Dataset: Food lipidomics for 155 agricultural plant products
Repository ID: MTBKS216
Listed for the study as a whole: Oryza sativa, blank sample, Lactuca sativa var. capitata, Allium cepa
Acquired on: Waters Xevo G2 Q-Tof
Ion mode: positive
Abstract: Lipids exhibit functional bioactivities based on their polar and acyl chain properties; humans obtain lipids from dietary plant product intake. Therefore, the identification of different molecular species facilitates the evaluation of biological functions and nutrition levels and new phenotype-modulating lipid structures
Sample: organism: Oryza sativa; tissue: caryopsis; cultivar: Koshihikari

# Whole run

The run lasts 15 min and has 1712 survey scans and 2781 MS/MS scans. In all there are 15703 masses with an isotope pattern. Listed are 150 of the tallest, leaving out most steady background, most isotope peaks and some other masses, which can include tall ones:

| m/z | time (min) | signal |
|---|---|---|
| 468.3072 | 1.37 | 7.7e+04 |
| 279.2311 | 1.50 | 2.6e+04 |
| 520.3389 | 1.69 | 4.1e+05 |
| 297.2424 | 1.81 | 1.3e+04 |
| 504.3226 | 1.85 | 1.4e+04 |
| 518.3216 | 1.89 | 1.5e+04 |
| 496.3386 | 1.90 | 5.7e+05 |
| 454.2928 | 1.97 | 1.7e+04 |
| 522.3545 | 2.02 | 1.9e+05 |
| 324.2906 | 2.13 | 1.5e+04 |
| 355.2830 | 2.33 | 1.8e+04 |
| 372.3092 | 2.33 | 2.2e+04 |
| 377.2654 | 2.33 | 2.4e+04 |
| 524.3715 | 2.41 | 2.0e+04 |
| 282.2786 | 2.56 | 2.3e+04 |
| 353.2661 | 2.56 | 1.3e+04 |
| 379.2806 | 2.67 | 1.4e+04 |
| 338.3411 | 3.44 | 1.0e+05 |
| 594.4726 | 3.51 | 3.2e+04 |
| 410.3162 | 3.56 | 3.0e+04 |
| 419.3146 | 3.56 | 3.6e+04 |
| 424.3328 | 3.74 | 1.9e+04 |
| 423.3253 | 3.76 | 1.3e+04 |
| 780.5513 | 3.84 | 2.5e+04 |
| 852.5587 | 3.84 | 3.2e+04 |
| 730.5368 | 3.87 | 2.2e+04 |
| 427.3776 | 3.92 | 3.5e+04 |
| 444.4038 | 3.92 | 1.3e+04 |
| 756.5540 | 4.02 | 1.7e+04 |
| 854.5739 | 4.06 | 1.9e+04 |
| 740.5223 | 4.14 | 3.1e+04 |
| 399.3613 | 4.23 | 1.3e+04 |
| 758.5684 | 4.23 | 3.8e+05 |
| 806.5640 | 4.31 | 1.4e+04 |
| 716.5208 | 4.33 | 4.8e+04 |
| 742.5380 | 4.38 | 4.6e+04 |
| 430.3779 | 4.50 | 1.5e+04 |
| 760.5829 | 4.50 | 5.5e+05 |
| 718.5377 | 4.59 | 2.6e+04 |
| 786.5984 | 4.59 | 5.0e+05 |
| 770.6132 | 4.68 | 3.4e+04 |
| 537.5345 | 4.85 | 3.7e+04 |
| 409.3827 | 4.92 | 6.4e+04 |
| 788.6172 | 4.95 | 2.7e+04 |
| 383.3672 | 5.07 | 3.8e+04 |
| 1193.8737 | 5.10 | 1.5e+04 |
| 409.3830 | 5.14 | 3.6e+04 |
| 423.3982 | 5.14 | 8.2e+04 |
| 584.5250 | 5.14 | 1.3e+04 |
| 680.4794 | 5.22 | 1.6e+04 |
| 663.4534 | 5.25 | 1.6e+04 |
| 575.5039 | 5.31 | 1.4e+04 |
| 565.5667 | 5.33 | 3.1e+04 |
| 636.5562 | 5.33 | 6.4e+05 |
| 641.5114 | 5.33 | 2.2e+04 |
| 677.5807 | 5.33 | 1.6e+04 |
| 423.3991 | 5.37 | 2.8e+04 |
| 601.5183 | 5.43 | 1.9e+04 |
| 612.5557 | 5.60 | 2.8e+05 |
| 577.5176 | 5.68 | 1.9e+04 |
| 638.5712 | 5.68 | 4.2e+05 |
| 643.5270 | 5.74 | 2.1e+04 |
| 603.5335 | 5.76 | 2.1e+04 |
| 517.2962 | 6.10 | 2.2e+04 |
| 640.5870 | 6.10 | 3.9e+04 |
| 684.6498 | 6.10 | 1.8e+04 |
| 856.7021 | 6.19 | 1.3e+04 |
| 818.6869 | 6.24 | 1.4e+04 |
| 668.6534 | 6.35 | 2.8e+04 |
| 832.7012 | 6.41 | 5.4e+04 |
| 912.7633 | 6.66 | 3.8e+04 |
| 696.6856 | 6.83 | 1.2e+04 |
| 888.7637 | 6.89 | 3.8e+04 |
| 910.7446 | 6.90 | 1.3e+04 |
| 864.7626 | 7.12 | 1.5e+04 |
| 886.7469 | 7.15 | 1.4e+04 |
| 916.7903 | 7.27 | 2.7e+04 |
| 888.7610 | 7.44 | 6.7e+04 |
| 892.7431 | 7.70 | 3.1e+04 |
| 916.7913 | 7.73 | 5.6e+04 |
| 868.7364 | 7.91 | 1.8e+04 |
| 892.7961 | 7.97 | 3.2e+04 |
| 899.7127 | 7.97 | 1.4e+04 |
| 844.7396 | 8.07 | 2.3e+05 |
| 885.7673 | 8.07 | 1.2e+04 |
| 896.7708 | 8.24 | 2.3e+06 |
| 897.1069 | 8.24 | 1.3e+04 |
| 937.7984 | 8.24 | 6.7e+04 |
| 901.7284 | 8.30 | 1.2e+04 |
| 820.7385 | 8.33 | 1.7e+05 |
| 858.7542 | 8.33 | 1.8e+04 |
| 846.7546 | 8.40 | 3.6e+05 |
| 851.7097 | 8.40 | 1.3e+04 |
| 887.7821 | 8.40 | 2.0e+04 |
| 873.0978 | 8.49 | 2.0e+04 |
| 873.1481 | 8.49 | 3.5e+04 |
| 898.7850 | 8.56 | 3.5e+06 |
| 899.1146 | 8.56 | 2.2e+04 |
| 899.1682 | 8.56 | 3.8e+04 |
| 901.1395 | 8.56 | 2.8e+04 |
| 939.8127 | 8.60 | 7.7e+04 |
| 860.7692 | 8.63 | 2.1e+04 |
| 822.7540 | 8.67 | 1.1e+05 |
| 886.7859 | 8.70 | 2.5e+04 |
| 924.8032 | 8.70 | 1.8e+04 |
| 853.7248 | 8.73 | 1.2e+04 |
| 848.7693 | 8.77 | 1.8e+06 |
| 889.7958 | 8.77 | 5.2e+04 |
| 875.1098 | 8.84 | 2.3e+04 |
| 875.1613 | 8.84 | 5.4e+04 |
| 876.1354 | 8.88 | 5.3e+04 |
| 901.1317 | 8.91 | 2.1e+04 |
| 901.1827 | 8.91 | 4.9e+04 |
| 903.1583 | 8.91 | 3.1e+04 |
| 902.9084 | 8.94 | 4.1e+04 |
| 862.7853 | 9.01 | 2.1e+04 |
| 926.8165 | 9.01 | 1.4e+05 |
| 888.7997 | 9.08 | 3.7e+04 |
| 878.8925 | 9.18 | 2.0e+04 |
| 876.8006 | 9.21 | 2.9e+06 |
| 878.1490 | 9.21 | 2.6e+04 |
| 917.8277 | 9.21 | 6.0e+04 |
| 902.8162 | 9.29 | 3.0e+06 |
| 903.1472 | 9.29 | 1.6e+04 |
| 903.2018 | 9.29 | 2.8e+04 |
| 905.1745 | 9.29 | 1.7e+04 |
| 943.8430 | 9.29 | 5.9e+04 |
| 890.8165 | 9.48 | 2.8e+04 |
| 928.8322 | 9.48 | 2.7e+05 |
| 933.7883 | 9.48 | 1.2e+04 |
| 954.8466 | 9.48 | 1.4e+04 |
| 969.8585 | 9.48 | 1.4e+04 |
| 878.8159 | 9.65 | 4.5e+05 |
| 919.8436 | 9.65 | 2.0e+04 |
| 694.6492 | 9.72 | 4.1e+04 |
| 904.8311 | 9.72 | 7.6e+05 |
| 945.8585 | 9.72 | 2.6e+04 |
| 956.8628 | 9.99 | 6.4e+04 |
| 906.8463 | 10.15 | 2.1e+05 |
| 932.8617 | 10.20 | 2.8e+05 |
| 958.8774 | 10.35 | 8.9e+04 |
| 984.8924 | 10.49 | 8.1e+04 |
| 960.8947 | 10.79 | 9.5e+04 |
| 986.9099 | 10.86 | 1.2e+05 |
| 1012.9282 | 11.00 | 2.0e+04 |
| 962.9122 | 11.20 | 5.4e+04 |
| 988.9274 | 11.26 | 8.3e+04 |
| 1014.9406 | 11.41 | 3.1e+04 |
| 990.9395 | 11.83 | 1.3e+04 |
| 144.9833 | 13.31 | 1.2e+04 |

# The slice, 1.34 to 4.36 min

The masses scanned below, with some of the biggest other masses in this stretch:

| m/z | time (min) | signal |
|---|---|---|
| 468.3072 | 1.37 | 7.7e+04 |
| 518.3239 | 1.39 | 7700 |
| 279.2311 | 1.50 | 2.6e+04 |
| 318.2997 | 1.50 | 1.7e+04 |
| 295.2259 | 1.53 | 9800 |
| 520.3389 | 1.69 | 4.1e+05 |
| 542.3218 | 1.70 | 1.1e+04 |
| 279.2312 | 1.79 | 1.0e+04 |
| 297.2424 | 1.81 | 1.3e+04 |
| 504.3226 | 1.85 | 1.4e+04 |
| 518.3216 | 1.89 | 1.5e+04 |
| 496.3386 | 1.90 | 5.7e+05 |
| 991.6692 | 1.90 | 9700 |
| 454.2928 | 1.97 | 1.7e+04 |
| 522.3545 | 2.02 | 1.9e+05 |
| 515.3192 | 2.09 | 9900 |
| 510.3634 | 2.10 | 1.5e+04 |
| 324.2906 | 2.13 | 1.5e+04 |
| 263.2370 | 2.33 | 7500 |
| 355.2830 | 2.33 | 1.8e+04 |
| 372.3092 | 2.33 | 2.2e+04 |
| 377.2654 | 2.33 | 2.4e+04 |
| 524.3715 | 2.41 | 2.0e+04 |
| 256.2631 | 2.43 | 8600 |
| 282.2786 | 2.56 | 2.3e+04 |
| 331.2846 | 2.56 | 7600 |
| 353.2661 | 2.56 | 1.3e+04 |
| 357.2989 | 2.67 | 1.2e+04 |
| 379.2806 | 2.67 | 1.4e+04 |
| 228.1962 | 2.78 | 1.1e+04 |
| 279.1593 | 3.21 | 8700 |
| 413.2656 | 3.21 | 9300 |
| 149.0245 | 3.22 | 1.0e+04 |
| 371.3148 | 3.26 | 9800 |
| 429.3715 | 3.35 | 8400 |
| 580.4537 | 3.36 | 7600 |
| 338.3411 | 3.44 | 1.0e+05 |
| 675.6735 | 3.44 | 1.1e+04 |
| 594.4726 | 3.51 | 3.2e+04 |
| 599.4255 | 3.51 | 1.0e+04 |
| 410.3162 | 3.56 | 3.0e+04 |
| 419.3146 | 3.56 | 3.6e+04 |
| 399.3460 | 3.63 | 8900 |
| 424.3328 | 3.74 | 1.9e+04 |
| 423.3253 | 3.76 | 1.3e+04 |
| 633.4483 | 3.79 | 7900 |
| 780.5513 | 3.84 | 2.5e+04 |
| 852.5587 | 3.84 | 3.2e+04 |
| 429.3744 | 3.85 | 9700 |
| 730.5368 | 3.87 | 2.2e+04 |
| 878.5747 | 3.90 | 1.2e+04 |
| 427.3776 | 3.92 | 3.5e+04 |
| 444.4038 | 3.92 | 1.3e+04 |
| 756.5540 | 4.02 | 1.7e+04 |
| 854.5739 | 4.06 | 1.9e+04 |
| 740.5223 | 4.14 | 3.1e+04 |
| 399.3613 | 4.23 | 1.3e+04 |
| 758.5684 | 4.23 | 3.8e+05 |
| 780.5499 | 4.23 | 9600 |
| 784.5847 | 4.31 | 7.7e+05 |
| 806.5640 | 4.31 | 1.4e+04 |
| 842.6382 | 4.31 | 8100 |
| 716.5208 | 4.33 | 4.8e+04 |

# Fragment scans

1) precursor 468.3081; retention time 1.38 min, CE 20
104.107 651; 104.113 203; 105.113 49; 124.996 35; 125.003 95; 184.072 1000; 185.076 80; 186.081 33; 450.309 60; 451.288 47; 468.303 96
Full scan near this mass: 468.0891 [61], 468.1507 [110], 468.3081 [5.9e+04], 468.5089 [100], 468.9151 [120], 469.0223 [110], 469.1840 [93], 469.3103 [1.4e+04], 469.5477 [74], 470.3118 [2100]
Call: [M+H]+ of LPC 14:0, C22H46NO7P (rule-based lipid annotation).
Peak assignments: 104.107 C5H14NO+

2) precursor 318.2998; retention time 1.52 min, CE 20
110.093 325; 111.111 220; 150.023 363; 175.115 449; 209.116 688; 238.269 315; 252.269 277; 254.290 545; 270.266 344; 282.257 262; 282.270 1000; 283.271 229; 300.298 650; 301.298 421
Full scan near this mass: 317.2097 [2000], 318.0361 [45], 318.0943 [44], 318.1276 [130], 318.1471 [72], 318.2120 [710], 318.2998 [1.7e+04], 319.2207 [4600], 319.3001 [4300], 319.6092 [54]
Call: Ion formula probably C18H40NO3+. Some main peaks are unassigned, so the spectrum may be mixed.

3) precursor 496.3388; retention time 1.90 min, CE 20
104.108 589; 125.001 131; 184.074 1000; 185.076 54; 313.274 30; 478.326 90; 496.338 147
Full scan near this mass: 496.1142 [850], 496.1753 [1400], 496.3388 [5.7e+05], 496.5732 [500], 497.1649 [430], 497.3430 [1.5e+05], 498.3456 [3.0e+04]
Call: Level 3: LPC 16:0 | C24H50NO7P | [M+H]+.
Peak assignments: 104.108 C5H14NO+; 125.001 C2H6O4P+; 184.074 C5H15NO4P+; 496.338 precursor

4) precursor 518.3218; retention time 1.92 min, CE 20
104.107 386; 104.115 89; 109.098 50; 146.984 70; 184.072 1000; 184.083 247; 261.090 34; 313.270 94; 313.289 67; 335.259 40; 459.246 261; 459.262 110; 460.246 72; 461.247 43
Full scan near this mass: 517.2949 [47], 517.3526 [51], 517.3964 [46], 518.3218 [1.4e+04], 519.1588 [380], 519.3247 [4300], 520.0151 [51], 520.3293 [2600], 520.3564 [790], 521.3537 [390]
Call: Comes out with scan 3, and together they fit one molecule, C24H50NO7P, as [M+H]+ there and [M+Na]+ here. The ion is then C24H50NNaO7P+.
Peak assignments: 104.107 C5H14NO+; 146.984 C4H4O4P+; 313.289 C23H37+; 459.246 C21H41NaO7P+ loss of C3H9N; 460.246 C20H40NNaO7P+ loss of C4H10

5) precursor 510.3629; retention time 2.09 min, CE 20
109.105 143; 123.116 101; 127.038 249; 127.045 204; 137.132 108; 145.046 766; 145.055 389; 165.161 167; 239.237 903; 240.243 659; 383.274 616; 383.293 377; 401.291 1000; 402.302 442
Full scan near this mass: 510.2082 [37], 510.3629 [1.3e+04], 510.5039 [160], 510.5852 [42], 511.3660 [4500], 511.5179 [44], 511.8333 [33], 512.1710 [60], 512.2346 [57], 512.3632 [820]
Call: Ion formula probably C25H52NO9+. A better scan would help confirm this. Some main peaks are unassigned, so the spectrum may be mixed.

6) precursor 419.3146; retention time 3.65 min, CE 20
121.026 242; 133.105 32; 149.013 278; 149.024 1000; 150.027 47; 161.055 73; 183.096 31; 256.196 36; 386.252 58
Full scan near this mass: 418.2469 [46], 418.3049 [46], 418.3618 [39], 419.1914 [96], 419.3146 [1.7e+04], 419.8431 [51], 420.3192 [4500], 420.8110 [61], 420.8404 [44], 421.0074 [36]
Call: Likely formula C26H42O4 ([M+H]+, ion C26H43O4+). A better scan would help confirm this.
Peak assignments: 149.024 C8H5O3+

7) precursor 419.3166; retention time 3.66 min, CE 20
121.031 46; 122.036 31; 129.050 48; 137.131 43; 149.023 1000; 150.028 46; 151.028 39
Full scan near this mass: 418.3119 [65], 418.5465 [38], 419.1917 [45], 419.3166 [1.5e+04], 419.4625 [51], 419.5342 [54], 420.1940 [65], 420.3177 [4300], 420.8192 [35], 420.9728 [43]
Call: Likely formula C26H42O4 ([M+H]+, ion C26H43O4+). A better scan would help confirm this.
Peak assignments: 149.023 C8H5O3+

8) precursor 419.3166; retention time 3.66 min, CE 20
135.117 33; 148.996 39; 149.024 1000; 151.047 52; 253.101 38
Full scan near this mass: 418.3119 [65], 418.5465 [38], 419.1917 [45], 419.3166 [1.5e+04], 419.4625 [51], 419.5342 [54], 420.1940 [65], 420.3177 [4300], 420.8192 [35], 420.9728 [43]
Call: Likely formula C26H42O4 ([M+H]+, ion C26H43O4+). A better scan would help confirm this.
Peak assignments: 149.024 C8H5O3+

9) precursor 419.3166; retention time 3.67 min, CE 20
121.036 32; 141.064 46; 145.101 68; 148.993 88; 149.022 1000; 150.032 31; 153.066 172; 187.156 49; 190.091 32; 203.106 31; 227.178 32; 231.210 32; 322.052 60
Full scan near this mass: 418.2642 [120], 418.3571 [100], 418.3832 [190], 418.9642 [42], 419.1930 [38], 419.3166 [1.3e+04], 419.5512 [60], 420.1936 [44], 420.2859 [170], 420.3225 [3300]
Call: Composition C26H43O4+; not identified further. A better scan would help confirm this.

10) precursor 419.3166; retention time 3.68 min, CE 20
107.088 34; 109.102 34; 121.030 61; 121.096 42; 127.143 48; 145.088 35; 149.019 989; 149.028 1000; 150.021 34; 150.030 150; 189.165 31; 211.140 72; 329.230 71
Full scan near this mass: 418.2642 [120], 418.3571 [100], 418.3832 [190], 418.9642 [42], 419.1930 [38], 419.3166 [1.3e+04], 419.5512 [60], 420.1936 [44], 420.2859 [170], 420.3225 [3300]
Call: Composition C26H43O4+; not identified further. Some main peaks are unassigned, so the spectrum may be mixed.

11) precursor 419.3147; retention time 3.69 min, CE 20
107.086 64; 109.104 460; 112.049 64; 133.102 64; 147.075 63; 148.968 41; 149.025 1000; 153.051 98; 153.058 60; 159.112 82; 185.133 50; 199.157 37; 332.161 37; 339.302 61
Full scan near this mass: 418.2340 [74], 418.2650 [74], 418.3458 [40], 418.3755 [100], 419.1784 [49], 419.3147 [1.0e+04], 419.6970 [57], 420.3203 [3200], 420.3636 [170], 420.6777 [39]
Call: Ion formula probably C26H43O4+. A better scan would help confirm this. Some main peaks are unassigned, so the spectrum may be mixed.

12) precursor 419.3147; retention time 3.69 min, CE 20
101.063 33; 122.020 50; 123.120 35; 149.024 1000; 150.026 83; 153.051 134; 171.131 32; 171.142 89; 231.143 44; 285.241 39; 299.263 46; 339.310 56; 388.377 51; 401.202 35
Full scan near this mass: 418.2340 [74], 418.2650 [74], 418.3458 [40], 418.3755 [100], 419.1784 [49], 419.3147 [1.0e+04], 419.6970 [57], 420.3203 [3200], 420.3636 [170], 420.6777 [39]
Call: Ion formula probably C26H43O4+.
Peak assignments: 149.024 C8H5O3+

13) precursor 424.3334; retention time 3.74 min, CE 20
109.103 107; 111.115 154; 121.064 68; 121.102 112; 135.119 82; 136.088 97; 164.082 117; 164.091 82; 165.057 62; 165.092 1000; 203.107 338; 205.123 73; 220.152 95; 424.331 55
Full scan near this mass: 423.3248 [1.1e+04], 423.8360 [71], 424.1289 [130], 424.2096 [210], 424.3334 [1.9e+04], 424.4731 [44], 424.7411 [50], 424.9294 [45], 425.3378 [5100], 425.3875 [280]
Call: By mass alone: 121.102 C9H13+. Formula: undetermined. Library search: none.

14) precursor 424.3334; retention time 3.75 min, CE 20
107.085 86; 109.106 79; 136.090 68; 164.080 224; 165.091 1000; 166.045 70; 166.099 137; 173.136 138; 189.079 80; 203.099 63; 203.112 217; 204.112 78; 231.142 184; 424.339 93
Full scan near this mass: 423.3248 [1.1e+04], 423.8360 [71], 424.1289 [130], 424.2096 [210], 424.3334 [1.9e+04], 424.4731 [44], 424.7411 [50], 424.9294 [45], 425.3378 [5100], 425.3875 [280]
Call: By mass alone: 107.085 C8H11+. Tentative formulas, best first: C25H47NO2P+ 0.13. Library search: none.

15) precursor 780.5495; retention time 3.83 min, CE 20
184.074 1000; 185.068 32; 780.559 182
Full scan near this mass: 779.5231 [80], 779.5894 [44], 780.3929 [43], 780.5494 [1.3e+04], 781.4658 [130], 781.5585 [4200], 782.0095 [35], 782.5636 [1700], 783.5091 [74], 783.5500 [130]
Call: Likely formula C44H78NO8P ([M+H]+, ion C44H79NO8P+).
Peak assignments: 184.074 C5H15NO4P+; 780.559 precursor

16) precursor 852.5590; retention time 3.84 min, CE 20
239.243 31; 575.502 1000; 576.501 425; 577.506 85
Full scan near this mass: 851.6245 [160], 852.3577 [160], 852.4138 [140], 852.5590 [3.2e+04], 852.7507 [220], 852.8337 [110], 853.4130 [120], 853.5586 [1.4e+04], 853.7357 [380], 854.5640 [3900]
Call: Ion formula probably C43H83NO13P+.
Peak assignments: 575.502 C37H67O4+; 576.501 C36H66NO4+

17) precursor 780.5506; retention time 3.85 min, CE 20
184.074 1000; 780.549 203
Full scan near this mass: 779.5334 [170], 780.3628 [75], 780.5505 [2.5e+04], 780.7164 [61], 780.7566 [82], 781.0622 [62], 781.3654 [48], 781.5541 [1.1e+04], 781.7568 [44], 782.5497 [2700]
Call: Likely formula C44H78NO8P ([M+H]+, ion C44H79NO8P+).
Peak assignments: 184.074 C5H15NO4P+; 780.549 precursor

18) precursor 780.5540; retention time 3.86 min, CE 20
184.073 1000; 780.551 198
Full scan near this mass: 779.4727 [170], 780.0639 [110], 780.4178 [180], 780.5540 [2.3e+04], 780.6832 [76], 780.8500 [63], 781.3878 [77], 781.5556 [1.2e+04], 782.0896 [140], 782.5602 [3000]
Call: Likely formula C44H78NO8P ([M+H]+, ion C44H79NO8P+). Class: Glycerophospholipids.
Peak assignments: 184.073 C5H15NO4P+; 780.551 precursor

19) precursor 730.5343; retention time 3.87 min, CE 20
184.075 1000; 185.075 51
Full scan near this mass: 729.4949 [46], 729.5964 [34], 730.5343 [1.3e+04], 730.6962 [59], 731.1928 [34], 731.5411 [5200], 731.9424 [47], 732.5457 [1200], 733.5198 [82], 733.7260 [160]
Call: Likely formula C40H76NO8P ([M+H]+, ion C40H77NO8P+). Class: Glycerophospholipids.
Peak assignments: 184.075 C12H10NO+

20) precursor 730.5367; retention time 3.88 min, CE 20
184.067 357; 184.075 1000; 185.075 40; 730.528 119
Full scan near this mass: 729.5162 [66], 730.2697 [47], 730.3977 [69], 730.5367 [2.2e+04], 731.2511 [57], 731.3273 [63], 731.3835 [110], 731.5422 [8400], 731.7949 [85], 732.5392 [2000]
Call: Likely formula C40H76NO8P ([M+H]+, ion C40H77NO8P+).
Peak assignments: 184.075 C12H10NO+

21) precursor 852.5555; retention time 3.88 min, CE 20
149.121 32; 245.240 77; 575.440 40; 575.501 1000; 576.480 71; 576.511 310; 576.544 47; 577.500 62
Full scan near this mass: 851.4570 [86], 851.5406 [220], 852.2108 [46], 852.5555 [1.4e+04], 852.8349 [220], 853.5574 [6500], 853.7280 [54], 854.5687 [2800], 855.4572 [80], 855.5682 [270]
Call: Ion formula probably C43H83NO13P+.
Peak assignments: 575.501 C37H67O4+; 576.511 C33H71NO4P+; 577.500 C40H65O2+

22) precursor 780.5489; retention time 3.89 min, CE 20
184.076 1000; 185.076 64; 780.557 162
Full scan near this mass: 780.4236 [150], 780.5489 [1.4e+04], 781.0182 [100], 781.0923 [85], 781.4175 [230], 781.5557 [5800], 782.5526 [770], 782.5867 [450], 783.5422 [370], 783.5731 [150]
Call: Likely formula C44H78NO8P ([M+H]+, ion C44H79NO8P+). Class: Glycerophospholipids. A better scan would help confirm this.
Peak assignments: 184.076 C12H10NO+; 780.557 precursor

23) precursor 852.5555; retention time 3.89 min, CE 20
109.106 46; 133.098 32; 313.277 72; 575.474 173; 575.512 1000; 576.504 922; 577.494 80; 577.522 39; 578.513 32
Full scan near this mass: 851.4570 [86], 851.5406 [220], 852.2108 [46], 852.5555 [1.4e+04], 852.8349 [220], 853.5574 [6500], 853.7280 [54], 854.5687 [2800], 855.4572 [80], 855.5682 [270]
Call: Ion formula probably C43H83NO13P+. Another ion of the same compound would help confirm this.
Peak assignments: 577.494 C33H70O5P+

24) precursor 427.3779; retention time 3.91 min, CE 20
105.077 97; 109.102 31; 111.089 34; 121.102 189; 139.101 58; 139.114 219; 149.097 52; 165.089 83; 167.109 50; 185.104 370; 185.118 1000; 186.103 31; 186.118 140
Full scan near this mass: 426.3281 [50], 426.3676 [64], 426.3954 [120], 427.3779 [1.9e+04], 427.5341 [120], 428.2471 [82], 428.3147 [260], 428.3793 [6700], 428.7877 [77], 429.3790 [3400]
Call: Likely formula C26H50O4 ([M+H]+, ion C26H51O4+). Another ion of the same compound would help confirm this.
Peak assignments: 121.102 C9H13+; 185.118 C10H17O3+

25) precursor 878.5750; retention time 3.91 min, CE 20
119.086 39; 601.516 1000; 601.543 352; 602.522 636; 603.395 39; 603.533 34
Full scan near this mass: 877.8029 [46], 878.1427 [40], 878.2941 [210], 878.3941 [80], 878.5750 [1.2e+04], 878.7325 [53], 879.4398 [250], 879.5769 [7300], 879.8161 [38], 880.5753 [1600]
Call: Composition C45H85NO13P+; not identified further.
Peak assignments: 601.516 C39H69O4+

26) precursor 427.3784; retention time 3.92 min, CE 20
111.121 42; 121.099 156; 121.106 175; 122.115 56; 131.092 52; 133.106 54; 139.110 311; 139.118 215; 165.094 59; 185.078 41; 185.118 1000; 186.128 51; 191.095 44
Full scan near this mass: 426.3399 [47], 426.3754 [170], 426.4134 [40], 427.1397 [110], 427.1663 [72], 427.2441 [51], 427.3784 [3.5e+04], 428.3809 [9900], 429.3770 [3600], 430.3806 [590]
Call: Ion formula probably C26H51O4+. Class: Fatty Acyls.
Peak assignments: 185.118 C10H17O3+
Possible structures for C26H50O4 [M+H]+ (probability): Dioctyl sebacate, CCCCCCCCOC(=O)CCCCCCCCC(=O)OCCCCCCCC 0.27; bis (2ethylhexyl) sebacate, CCCCC(CC)COC(=O)CCCCCCCCC(=O)OCC(CC)CCCC 0.10; none of these 0.63

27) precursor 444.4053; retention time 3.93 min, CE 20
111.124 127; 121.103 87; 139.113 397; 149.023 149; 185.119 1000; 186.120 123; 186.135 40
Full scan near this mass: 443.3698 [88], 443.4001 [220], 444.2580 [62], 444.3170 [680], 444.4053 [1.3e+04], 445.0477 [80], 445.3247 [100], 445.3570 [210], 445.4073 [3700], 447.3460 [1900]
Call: Composition C26H54NO4+; not identified further. A better scan would help confirm this.

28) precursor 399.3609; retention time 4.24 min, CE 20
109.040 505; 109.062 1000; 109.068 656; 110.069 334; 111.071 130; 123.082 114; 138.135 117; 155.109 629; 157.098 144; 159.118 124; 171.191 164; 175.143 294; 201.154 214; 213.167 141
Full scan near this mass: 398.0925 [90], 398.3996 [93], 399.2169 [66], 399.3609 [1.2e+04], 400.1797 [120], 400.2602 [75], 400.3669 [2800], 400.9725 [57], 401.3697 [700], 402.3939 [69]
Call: Ion formula probably C28H47O+. A better scan would help confirm this. Some main peaks are unassigned, so the spectrum may be mixed.

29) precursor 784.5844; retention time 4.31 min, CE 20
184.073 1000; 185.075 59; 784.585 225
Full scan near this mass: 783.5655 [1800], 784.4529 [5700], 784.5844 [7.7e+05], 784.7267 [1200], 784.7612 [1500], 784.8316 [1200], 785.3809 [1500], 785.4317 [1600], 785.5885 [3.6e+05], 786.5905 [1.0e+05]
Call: Likely formula C44H82NO8P ([M+H]+, ion C44H83NO8P+). Class: Glycerophospholipids.
Peak assignments: 184.073 C5H15NO4P+; 784.585 precursor

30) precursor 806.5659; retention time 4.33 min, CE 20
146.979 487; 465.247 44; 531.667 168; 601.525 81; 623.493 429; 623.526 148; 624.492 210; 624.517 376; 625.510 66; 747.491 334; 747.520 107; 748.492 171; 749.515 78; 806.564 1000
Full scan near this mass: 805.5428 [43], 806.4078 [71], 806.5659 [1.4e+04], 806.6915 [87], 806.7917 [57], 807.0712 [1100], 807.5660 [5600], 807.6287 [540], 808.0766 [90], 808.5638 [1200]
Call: Comes out with scan 29, and together they fit one molecule, C44H82NO8P, as [M+H]+ there and [M+Na]+ here. So this ion is probably C44H82NNaO8P+.

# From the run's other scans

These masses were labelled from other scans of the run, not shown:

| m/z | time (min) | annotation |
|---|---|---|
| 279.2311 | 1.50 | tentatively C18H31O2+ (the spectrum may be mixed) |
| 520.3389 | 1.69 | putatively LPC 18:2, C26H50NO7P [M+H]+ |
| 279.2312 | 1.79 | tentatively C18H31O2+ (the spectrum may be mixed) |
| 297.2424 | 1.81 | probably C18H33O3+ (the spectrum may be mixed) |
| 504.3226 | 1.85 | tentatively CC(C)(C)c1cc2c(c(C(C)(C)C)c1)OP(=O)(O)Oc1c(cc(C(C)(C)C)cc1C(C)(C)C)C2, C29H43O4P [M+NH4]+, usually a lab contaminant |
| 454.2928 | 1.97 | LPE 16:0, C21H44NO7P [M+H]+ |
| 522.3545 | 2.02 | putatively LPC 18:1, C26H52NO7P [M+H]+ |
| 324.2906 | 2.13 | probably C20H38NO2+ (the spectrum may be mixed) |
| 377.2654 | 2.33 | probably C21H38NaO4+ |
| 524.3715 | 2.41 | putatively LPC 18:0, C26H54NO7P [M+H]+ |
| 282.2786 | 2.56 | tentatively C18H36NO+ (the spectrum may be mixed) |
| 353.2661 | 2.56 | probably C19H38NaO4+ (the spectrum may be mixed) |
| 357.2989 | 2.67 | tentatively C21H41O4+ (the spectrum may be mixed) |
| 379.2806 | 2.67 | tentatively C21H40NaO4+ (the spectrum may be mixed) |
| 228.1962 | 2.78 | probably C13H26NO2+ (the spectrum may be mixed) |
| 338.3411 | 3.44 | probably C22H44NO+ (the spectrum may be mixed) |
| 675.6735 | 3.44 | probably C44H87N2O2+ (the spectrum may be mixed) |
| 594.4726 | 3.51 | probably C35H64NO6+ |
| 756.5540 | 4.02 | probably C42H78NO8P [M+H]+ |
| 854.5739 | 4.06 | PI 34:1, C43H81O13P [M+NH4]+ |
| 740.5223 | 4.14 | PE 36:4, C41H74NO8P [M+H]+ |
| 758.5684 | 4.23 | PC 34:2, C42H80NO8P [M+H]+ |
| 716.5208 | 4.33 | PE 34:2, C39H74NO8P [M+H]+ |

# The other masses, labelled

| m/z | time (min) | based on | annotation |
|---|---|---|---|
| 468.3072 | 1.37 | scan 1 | LPC 14:0, C22H46NO7P [M+H]+ |
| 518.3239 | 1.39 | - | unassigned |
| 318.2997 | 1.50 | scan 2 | tentatively C18H40NO3+ (the spectrum may be mixed) |
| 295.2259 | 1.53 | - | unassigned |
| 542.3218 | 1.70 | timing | probably [M+Na]+ of the molecule that gives 520.3389 (putatively LPC 18:2) |
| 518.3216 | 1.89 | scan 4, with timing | probably [M+Na]+ of the molecule that gives 496.3386 (LPC 16:0) |
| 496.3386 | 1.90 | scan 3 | LPC 16:0, C24H50NO7P [M+H]+ |
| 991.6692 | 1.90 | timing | probably [2M+H]+ of the molecule that gives 496.3386 (LPC 16:0) |
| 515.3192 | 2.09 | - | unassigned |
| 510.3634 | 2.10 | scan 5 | tentatively C25H52NO9+ (the spectrum may be mixed) |
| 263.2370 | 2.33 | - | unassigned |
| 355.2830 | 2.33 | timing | probably [M+H]+ of the molecule that gives 377.2654 (C21H38O4) |
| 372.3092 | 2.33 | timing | probably [M+NH4]+ of the molecule that gives 377.2654 (C21H38O4) |
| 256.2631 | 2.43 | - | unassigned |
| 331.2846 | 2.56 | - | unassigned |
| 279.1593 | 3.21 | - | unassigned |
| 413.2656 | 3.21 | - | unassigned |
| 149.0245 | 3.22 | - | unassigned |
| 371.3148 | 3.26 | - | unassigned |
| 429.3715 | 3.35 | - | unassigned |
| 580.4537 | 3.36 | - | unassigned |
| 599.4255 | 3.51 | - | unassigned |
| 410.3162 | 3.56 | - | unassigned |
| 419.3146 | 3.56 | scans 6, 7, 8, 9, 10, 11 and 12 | probably C26H42O4 [M+H]+ |
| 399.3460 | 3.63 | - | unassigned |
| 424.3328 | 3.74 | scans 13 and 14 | unassigned |
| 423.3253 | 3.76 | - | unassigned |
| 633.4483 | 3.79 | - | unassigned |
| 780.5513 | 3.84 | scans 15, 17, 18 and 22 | probably C44H78NO8P [M+H]+ |
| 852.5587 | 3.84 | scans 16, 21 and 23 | tentatively C43H83NO13P+ |
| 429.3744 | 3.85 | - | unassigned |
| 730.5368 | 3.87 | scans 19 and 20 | probably C40H76NO8P [M+H]+ |
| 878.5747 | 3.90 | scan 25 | C45H85NO13P+ |
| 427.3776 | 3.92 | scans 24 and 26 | probably C26H50O4 [M+H]+ |
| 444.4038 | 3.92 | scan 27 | probably C26H54NO4+ |
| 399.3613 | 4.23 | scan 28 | tentatively C28H47O+ (the spectrum may be mixed) |
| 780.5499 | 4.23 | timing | probably [M+Na]+ of the molecule that gives 758.5684 (PC 34:2) |
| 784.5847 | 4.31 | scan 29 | probably C44H82NO8P [M+H]+ |
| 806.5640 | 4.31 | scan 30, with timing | probably [M+Na]+ of the molecule that gives 784.5847 (C44H82NO8P) |
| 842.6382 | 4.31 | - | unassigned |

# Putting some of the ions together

- At 1.69 min, 2 masses probably come from one molecule, putatively LPC 18:2 (C26H50NO7P): 520.3389 [M+H]+ and 542.3218 [M+Na]+.
- At 1.90 min, 3 masses probably come from one molecule, LPC 16:0 (C24H50NO7P): 496.3386 [M+H]+, 518.3216 [M+Na]+ and 991.6692 [2M+H]+.
- At 2.33 min, 3 masses probably come from one molecule, C21H38O4: 377.2654 [M+Na]+, 355.2830 [M+H]+ and 372.3092 [M+NH4]+.
- At 4.23 min, 2 masses probably come from one molecule, PC 34:2 (C42H80NO8P): 758.5684 [M+H]+ and 780.5499 [M+Na]+.
- At 4.31 min, 2 masses probably come from one molecule, C44H82NO8P: 784.5847 [M+H]+ and 806.5640 [M+Na]+.